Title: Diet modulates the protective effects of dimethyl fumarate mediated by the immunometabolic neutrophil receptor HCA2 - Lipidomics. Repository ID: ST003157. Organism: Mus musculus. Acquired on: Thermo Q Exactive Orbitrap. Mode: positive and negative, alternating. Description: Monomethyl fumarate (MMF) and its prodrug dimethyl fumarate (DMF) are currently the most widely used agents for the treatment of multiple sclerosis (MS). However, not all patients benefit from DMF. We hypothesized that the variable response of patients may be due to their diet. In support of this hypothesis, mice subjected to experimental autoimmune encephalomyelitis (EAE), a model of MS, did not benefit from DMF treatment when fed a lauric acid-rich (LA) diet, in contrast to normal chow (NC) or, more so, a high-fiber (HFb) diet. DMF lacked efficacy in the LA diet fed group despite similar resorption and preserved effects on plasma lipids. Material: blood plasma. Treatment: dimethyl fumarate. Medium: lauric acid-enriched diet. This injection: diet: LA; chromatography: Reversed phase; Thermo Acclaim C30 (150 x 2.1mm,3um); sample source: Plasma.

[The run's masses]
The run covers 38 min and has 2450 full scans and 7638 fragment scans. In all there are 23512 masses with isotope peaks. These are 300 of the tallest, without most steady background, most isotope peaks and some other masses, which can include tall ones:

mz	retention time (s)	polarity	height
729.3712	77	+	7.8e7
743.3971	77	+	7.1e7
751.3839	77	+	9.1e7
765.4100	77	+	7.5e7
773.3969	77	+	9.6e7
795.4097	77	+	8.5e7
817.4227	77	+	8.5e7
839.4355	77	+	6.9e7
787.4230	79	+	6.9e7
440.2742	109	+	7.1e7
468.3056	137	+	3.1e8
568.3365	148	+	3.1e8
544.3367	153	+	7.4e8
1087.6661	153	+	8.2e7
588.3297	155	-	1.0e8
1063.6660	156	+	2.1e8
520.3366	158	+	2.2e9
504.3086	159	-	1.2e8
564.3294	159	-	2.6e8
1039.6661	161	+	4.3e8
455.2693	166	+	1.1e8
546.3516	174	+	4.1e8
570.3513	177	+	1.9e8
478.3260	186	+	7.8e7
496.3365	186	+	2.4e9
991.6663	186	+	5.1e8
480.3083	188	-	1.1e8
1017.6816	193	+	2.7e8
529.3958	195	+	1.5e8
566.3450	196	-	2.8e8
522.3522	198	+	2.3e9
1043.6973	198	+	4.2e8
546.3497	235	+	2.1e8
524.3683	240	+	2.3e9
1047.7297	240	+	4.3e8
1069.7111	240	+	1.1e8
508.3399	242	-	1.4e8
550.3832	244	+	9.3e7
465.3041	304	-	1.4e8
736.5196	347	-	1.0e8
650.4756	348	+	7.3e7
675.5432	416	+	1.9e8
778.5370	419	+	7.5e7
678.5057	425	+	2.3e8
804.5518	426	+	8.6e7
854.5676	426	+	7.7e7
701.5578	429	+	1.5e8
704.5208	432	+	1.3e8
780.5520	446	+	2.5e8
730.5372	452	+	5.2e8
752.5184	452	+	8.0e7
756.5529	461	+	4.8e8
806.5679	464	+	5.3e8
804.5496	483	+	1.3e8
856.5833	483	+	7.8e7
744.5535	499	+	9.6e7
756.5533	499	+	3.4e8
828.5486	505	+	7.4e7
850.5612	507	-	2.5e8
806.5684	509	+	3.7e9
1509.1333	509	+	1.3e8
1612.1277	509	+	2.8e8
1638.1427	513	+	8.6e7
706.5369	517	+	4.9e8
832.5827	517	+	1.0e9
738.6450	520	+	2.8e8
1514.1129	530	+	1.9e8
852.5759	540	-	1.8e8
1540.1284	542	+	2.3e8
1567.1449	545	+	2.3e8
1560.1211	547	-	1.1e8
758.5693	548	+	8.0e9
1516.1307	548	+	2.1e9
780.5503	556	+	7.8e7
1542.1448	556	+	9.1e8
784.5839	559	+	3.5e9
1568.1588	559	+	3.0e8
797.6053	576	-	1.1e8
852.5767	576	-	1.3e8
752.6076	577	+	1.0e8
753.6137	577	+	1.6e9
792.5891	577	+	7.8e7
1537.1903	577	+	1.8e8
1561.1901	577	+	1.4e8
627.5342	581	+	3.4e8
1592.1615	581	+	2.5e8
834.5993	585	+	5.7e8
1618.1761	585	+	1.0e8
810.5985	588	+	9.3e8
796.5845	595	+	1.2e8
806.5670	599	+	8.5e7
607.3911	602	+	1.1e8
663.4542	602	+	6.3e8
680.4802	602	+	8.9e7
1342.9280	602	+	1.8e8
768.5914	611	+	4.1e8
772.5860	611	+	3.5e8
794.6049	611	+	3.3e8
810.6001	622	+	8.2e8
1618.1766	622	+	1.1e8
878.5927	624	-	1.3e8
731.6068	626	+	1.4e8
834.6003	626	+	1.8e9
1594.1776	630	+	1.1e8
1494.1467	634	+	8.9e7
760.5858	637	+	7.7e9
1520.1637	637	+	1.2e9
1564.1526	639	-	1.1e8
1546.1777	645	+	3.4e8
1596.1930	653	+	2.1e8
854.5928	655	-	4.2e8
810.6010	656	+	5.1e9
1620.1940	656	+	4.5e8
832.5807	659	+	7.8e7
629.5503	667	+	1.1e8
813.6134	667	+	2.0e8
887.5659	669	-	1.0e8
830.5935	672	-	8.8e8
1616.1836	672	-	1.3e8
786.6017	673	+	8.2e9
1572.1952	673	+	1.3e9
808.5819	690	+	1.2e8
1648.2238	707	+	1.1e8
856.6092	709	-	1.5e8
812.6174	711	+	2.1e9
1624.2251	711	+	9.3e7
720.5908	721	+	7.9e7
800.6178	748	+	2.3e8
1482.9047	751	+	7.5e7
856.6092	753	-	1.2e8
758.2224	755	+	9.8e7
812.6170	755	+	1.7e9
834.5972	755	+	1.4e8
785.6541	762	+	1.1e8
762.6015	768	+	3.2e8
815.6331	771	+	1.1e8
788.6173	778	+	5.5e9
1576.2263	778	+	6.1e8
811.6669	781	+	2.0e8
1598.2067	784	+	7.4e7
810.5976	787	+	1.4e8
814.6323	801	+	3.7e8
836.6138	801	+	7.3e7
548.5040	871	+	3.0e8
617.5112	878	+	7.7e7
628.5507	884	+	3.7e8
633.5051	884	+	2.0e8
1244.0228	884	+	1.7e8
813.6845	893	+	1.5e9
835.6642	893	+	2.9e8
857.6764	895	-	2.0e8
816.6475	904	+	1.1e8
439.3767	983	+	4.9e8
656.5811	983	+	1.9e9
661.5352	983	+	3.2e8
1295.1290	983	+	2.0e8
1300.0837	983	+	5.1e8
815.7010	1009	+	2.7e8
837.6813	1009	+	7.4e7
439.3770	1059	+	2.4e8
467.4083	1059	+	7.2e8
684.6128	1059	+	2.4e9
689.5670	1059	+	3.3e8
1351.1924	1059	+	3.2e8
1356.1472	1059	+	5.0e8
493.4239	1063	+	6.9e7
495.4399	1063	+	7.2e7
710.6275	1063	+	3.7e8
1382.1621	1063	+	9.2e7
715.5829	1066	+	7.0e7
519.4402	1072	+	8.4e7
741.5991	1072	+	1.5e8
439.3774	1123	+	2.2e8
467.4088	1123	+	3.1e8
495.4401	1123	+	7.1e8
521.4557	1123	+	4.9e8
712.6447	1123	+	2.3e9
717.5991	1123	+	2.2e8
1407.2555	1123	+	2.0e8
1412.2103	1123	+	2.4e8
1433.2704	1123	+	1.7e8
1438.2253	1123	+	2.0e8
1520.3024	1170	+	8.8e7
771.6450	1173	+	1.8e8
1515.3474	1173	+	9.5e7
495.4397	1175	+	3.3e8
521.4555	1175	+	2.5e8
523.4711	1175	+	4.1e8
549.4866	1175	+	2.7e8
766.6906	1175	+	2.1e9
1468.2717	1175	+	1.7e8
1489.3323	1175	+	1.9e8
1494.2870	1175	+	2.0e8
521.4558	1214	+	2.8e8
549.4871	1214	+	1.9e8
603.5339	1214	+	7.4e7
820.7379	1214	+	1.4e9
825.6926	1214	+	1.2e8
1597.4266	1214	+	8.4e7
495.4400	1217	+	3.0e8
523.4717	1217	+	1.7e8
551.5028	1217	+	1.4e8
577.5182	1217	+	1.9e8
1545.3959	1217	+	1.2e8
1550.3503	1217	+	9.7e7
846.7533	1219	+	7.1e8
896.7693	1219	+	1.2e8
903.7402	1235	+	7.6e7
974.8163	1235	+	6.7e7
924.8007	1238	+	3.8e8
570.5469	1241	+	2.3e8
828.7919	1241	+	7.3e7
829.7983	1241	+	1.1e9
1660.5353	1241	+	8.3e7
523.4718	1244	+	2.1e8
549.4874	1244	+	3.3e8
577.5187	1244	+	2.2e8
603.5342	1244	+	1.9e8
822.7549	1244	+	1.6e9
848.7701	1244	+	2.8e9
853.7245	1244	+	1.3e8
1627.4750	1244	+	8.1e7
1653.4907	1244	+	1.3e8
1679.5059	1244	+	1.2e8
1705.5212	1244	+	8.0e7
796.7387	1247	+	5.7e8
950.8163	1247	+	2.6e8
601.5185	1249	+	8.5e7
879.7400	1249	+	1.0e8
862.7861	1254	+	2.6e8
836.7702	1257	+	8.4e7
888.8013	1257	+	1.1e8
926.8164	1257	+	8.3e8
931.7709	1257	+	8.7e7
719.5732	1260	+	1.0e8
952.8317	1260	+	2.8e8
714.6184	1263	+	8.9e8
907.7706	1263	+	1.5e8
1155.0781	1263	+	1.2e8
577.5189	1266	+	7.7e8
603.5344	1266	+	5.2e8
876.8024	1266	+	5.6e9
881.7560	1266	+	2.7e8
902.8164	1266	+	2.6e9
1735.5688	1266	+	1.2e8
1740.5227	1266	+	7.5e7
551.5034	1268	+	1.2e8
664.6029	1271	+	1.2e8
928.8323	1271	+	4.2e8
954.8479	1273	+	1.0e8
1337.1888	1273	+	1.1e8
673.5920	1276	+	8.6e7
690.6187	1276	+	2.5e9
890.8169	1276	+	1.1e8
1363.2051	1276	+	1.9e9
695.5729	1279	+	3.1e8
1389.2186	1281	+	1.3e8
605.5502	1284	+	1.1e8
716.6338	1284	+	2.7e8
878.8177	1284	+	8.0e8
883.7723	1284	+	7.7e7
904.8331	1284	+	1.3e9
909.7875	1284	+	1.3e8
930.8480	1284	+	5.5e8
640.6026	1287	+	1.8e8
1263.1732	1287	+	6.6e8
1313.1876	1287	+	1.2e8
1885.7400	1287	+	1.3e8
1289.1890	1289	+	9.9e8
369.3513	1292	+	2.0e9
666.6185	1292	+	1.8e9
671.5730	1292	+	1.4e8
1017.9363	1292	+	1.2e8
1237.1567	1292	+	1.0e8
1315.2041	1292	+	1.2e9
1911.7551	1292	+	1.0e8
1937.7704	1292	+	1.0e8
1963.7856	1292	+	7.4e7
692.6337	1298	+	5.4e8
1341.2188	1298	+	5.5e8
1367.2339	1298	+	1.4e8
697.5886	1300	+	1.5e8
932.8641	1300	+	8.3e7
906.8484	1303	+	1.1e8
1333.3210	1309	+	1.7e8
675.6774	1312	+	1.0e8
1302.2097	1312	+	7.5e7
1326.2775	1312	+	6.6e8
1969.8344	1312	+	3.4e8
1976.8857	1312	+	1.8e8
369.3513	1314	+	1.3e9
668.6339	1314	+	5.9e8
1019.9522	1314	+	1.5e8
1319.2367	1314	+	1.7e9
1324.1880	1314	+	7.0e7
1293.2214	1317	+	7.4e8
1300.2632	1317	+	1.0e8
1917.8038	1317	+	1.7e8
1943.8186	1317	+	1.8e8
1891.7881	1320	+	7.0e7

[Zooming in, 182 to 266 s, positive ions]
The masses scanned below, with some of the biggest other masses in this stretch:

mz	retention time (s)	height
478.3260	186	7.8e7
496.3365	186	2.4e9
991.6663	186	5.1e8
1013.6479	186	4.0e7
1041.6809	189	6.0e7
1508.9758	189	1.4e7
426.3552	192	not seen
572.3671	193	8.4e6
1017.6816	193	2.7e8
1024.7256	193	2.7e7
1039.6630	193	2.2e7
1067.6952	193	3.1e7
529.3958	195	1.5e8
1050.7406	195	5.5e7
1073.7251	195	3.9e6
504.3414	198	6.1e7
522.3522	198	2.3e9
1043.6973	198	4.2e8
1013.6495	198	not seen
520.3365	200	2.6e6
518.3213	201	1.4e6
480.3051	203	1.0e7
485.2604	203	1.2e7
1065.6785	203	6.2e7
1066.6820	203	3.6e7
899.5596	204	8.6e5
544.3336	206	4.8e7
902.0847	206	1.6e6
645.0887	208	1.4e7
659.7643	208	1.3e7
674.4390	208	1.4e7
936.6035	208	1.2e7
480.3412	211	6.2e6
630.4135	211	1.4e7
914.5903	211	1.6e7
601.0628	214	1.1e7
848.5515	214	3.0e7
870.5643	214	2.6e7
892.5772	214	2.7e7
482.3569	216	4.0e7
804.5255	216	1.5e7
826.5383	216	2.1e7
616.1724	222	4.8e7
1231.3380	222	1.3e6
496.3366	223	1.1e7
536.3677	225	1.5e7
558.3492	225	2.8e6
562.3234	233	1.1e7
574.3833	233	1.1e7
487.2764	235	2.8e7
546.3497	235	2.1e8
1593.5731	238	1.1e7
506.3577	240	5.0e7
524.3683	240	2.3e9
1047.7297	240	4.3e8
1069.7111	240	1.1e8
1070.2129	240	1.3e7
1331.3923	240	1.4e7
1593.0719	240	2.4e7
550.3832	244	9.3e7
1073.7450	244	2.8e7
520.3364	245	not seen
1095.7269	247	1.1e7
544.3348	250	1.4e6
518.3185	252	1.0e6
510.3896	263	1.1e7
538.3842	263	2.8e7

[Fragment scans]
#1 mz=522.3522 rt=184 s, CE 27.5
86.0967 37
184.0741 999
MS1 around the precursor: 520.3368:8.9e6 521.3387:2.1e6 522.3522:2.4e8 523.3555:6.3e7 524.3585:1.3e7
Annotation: The ion is C26H53NO7P+.

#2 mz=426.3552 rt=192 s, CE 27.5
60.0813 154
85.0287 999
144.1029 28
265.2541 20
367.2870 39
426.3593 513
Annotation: Assigned product ions: 85.0287 C4H5O2+, 60.0813 C3H10N+. The ion is C25H48NO4+. Likely class: Fatty Acyls.

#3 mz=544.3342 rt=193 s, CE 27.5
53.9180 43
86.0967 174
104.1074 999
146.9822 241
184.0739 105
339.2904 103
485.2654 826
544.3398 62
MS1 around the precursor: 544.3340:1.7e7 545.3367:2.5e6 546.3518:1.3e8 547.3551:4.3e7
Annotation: Characteristic ions: 104.1074 choline. C26H52NO7P, seen as [M+Na]+: LPC 18:1. (lysophosphatidylcholine)

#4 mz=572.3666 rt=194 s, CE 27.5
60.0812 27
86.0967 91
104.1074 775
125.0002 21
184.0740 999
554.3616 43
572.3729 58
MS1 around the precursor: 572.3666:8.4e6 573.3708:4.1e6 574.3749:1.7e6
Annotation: Assigned product ions: 554.3616 C30H53NO6P+, 184.0740 C5H15NO4P+, 125.0002 C2H6O4P+, 104.1074 C5H14NO+. Lipid LPC 22:4 (C30H54NO7P, [M+H]+), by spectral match. (lysophosphatidylcholine)

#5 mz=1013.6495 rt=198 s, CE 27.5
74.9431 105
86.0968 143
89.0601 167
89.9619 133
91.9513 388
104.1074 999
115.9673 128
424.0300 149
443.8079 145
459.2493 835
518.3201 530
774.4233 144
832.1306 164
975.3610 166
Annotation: The ion is C48H100N2NaO14P2+. Likely class: Glycerophospholipids.

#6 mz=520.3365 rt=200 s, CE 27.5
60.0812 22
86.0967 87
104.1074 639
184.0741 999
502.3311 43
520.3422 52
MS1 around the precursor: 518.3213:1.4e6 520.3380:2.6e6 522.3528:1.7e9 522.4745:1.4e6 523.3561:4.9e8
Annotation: Peaks explained: 502.3311 C26H49NO6P+, 184.0741 C5H15NO4P+, 104.1074 C5H14NO+, 86.0967 C5H12N+. Level 3: LPC 18:2 | C26H50NO7P | [M+H]+.

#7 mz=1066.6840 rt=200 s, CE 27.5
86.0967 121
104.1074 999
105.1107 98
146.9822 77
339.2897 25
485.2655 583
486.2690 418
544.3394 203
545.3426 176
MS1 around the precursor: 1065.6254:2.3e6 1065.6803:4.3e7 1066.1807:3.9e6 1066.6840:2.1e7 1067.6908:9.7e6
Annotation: The ion is C52H104N2NaO14P2+. The selected precursor is its M+1 isotope peak.

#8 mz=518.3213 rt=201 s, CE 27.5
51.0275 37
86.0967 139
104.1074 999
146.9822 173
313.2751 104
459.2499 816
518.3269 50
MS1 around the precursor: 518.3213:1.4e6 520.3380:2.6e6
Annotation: The precursor loses C3H9N (trimethylamine) to 459.2499. Characteristic ions: 104.1074 choline. Lipid LPC 16:0 (C24H50NO7P, [M+Na]+), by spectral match.

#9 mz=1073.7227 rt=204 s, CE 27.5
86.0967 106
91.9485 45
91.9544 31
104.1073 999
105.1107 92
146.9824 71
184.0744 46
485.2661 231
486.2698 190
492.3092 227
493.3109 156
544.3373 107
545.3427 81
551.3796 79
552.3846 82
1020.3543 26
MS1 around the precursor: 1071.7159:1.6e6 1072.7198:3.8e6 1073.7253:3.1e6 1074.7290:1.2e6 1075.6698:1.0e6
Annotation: Fragments with one fitting formula: 104.1073 C5H14NO+, 86.0967 C5H12N+. Possible markers: 104.1073 (choline).

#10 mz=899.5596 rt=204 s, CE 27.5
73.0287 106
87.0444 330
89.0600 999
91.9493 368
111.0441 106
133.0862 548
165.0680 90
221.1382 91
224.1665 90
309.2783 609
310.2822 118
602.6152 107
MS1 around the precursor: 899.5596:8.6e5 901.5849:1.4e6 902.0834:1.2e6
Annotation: Fragments with one fitting formula: 89.0600 C4H9O2+, 87.0444 C4H7O2+, 73.0287 C3H5O2+. Possible markers: 89.0600 (polyethylene glycol unit).

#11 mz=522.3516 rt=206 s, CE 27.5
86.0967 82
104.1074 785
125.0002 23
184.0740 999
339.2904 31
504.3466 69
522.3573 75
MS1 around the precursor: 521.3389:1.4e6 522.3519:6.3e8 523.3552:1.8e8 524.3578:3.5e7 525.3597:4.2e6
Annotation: LPC 18:1, C26H52NO7P, [M+H]+ (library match). The chain is known only by its carbons and double bonds. Belongs to lysophosphatidylcholine.

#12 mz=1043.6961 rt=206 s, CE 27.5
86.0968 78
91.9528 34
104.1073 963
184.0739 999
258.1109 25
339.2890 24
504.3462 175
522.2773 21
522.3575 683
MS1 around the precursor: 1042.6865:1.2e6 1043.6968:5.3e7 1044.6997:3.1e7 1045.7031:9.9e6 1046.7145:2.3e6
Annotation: Comes out with scan 11, and together they fit one molecule, C26H52NO7P, as [M+H]+ there and [2M+H]+ here. So this ion is probably C52H105N2O14P2+.

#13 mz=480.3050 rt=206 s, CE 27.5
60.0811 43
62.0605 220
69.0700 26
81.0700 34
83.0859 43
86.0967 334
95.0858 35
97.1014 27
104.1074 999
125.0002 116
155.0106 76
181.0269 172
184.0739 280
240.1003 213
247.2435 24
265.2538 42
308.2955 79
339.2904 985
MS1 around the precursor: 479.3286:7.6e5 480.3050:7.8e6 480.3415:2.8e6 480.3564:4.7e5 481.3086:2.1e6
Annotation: Fragment formulas: 339.2904 C21H39O3+, 104.1074 C5H14NO+, 86.0967 C5H12N+. The ion is best explained as C23H47NO7P+.

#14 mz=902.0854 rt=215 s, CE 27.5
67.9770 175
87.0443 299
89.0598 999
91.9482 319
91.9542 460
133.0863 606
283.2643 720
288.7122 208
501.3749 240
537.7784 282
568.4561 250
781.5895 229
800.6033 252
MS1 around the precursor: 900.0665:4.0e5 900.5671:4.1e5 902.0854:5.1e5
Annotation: Fragments with one fitting formula: 89.0598 C4H9O2+, 87.0443 C4H7O2+. Possible markers: 89.0598 (polyethylene glycol unit).

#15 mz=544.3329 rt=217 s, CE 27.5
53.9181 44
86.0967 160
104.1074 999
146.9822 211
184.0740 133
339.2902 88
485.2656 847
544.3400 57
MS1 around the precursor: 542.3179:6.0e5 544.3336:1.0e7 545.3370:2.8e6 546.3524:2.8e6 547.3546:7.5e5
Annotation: Diagnostic: 104.1074 choline. Lipid LPC 18:1 (C26H52NO7P, [M+Na]+), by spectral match. Class: lysophosphatidylcholine.

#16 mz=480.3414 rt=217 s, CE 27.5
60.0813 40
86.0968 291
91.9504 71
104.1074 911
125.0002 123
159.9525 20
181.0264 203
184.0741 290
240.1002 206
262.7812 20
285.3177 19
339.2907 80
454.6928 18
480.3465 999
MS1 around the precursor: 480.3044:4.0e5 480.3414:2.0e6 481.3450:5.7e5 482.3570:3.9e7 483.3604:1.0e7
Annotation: Fragment formulas: 240.1002 C8H19NO5P+, 184.0741 C5H15NO4P+, 181.0264 C5H10O5P+, 125.0002 C2H6O4P+, 104.1074 C5H14NO+, 86.0968 C5H12N+. C24H51NO6P+; most likely C24H50NO6P as [M+H]+. No structure assigned. Likely class: Glycerophospholipids.

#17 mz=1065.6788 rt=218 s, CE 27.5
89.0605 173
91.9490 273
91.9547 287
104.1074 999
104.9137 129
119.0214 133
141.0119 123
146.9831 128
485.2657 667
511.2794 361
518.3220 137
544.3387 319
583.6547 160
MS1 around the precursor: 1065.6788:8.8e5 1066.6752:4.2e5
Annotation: This mass peaks at the same time as that of scan 3, and together they fit one molecule, C26H52NO7P, as [M+Na]+ there and [2M+Na]+ here. [2M+Na]+ of LPC 18:1, C26H52NO7P. Another ion of the same compound would help confirm this.

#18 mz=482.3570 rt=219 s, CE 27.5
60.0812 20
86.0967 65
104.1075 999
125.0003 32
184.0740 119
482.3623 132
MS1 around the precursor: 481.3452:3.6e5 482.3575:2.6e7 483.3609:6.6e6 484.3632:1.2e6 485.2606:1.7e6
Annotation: [M+H]+ of LPC O-16:0, C24H52NO6P; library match, given at the level the spectrum supports. Belongs to ether lysophosphatidylcholine.

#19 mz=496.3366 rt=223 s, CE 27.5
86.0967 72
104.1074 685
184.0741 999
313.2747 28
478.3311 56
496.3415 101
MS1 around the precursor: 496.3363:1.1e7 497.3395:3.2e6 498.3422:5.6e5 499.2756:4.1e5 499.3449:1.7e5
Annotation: Assigned ions: 184.0741 C5H15NO4P+, 104.1074 C5H14NO+, 86.0967 C5H12N+. Lipid LPC 16:0 (C24H51NO7P, [M]+), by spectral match. (lysophosphatidylcholine)

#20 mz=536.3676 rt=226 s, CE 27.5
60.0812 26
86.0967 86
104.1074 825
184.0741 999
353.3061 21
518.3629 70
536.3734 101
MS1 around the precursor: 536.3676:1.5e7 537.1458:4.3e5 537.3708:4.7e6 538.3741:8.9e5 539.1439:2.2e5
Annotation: Fragment formulas: 184.0741 C5H15NO4P+, 104.1074 C5H14NO+. C27H55NO7P+; most likely C27H54NO7P as [M+H]+. No structure assigned.
Structure candidates for C27H54NO7P [M+H]+, most likely first:
- CCCCCCC1CC1CCCCCCCCCC(=O)OCC(O)COP(=O)([O-])OCC[N+](C)(C)C, p=0.13
- not listed, p=0.87

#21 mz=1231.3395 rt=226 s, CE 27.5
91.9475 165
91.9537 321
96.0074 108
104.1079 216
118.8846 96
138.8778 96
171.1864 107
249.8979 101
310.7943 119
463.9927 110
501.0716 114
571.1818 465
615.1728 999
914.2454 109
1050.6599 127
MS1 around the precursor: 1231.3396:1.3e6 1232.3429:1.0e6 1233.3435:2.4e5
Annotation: Fragments with one fitting formula: 171.1864 C10H23N2+, 104.1079 C5H14NO+. Possible markers: 104.1079 (choline).

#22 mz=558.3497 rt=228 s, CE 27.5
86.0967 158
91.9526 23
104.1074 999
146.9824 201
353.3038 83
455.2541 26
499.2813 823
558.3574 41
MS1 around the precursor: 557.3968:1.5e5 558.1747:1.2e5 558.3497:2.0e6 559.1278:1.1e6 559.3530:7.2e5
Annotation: Elutes with scan 20, and together they fit one molecule, C27H54NO7P, as [M+H]+ there and [M+Na]+ here. Losses from the precursor: C3H9N to 499.2813. Fragments: 499.2813 C24H45NaO7P+, 146.9824 C2H5NaO4P+, 104.1074 C5H14NO+. A weak lead: LPC 19:1, C27H54NO7P, [M+Na]+.

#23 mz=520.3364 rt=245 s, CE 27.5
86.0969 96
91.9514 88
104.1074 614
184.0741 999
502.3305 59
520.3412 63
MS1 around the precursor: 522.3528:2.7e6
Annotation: The precursor loses H2O (water) to 502.3305. Diagnostic: 184.0741 phosphocholine head group, 104.1074 choline. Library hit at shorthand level: LPC 18:2 | C26H50NO7P | [M+H]+. The chain is known only by its carbons and double bonds.

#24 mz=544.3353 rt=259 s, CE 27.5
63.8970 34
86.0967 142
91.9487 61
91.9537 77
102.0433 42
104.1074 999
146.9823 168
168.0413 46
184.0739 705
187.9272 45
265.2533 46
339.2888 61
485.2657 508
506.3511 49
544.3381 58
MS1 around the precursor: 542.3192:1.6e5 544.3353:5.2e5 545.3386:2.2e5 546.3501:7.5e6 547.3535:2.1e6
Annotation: Fragment formulas: 485.2657 C23H43NaO7P+, 146.9823 C2H5NaO4P+, 104.1074 C5H14NO+, 86.0967 C5H12N+. C26H52NNaO7P+; most likely C26H52NO7P as [M+Na]+. No structure assigned. Likely class: Glycerophospholipids.

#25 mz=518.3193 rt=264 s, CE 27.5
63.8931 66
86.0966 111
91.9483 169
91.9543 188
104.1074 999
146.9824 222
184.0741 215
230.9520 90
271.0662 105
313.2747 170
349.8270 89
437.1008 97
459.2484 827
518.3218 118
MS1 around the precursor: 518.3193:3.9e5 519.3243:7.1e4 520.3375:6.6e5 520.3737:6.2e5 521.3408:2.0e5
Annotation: Assigned product ions: 459.2484 C21H41NaO7P+, 313.2747 C19H37O3+, 146.9824 C2H5NaO4P+, 104.1074 C5H14NO+, 86.0966 C5H12N+. C24H50NO7P, [M+Na]+: LPC 16:0 or an isomer (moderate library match).

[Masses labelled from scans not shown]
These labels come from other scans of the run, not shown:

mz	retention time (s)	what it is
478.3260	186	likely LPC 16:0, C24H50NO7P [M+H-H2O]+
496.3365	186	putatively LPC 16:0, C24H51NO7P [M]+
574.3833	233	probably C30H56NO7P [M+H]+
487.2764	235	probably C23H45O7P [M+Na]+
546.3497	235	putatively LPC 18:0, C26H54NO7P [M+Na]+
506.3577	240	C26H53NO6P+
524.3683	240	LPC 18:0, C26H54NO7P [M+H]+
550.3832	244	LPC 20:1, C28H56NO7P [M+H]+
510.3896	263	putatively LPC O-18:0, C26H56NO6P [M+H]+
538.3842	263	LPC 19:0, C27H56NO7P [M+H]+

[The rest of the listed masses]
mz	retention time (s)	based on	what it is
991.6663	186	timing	probably [2M+H]+ of the molecule that gives 478.3260 (likely LPC 16:0)
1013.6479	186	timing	probably [2M+Na]+ of the molecule that gives 478.3260 (likely LPC 16:0)
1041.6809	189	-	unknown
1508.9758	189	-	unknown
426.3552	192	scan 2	C25H48NO4+ (not in the survey scan, so doubtful)
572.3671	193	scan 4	putatively LPC 22:4, C30H54NO7P [M+H]+
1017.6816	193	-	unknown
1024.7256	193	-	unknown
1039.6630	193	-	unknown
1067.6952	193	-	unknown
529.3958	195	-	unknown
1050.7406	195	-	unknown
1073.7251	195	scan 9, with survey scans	probably an isotope peak of 1072.7224
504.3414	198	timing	probably [M+H-H2O]+ of the molecule that gives 522.3522 (putatively LPC 18:1)
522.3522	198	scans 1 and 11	putatively LPC 18:1, C26H52NO7P [M+H]+
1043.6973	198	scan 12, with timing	probably [2M+H]+ of the molecule that gives 522.3522 (putatively LPC 18:1)
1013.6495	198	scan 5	C48H100N2NaO14P2+ (not in the survey scan, so doubtful)
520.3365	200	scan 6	LPC 18:2, C26H50NO7P [M+H]+
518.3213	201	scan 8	putatively LPC 16:0, C24H50NO7P [M+Na]+
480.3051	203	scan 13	C23H47NO7P+
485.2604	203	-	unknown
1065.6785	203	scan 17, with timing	probably [2M+Na]+ of the molecule that gives 544.3336 (putatively LPC 18:1)
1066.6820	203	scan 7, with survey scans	probably an isotope peak of 1065.6785
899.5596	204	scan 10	unknown
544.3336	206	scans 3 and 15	putatively LPC 18:1, C26H52NO7P [M+Na]+
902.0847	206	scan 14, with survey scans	probably an isotope peak of 901.5838
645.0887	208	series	likely an ethoxylated polymer, in a series 44.026 Da apart in neutral mass
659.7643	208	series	likely an ethoxylated polymer, in a series 44.026 Da apart in neutral mass
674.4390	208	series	likely an ethoxylated polymer, in a series 44.026 Da apart in neutral mass
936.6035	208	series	likely an ethoxylated polymer, in a series 44.026 Da apart in neutral mass
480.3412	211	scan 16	probably C24H50NO6P [M+H]+
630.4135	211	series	likely an ethoxylated polymer, in a series 44.026 Da apart in neutral mass
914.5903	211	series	likely an ethoxylated polymer, in a series 44.026 Da apart in neutral mass
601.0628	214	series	likely an ethoxylated polymer, in a series 44.026 Da apart in neutral mass
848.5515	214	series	likely an ethoxylated polymer, in a series 44.026 Da apart in neutral mass
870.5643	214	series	likely an ethoxylated polymer, in a series 44.026 Da apart in neutral mass
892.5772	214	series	likely an ethoxylated polymer, in a series 44.026 Da apart in neutral mass
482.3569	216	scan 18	putatively LPC O-16:0, C24H52NO6P [M+H]+
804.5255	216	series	likely an ethoxylated polymer, in a series 44.026 Da apart in neutral mass
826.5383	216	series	likely an ethoxylated polymer, in a series 44.026 Da apart in neutral mass
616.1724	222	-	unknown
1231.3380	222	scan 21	unknown
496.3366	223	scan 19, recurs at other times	putatively LPC 16:0, C24H51NO7P [M]+ (perhaps background, or a peak's tail)
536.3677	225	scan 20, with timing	probably [M+H]+ of the molecule that gives 558.3492 (tentatively LPC 19:1)
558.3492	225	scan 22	tentatively LPC 19:1, C27H54NO7P [M+Na]+
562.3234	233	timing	probably [M+K]+ of the molecule that gives 546.3497 (putatively LPC 18:0)
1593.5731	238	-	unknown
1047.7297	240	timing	probably [2M+H]+ of the molecule that gives 524.3683 (LPC 18:0)
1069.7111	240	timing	probably [2M+Na]+ of the molecule that gives 524.3683 (LPC 18:0)
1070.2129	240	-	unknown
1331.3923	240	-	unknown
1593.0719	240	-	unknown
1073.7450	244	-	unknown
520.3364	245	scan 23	putatively LPC 18:2, C26H50NO7P [M+H]+ (not in the survey scan, so doubtful)
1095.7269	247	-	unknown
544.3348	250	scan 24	probably C26H52NO7P [M+Na]+
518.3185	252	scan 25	tentatively LPC 16:0 or an isomer, C24H50NO7P [M+Na]+

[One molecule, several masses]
- At 186 s, 3 masses probably come from one molecule, likely LPC 16:0 (C24H50NO7P): 478.3260 [M+H-H2O]+, 991.6663 [2M+H]+ and 1013.6479 [2M+Na]+.
- At 198 s, 3 masses probably come from one molecule, putatively LPC 18:1 (C26H52NO7P): 522.3522 [M+H]+, 504.3414 [M+H-H2O]+ and 1043.6973 [2M+H]+.
- At 206 s, 2 masses probably come from one molecule, putatively LPC 18:1 (C26H52NO7P): 544.3336 [M+Na]+ and 1065.6785 [2M+Na]+.
- At 225 s, 2 masses probably come from one molecule, tentatively LPC 19:1 (C27H54NO7P): 558.3492 [M+Na]+ and 536.3677 [M+H]+.
- At 235 s, 2 masses probably come from one molecule, putatively LPC 18:0 (C26H54NO7P): 546.3497 [M+Na]+ and 562.3234 [M+K]+.
- At 240 s, 3 masses probably come from one molecule, LPC 18:0 (C26H54NO7P): 524.3683 [M+H]+, 1047.7297 [2M+H]+ and 1069.7111 [2M+Na]+.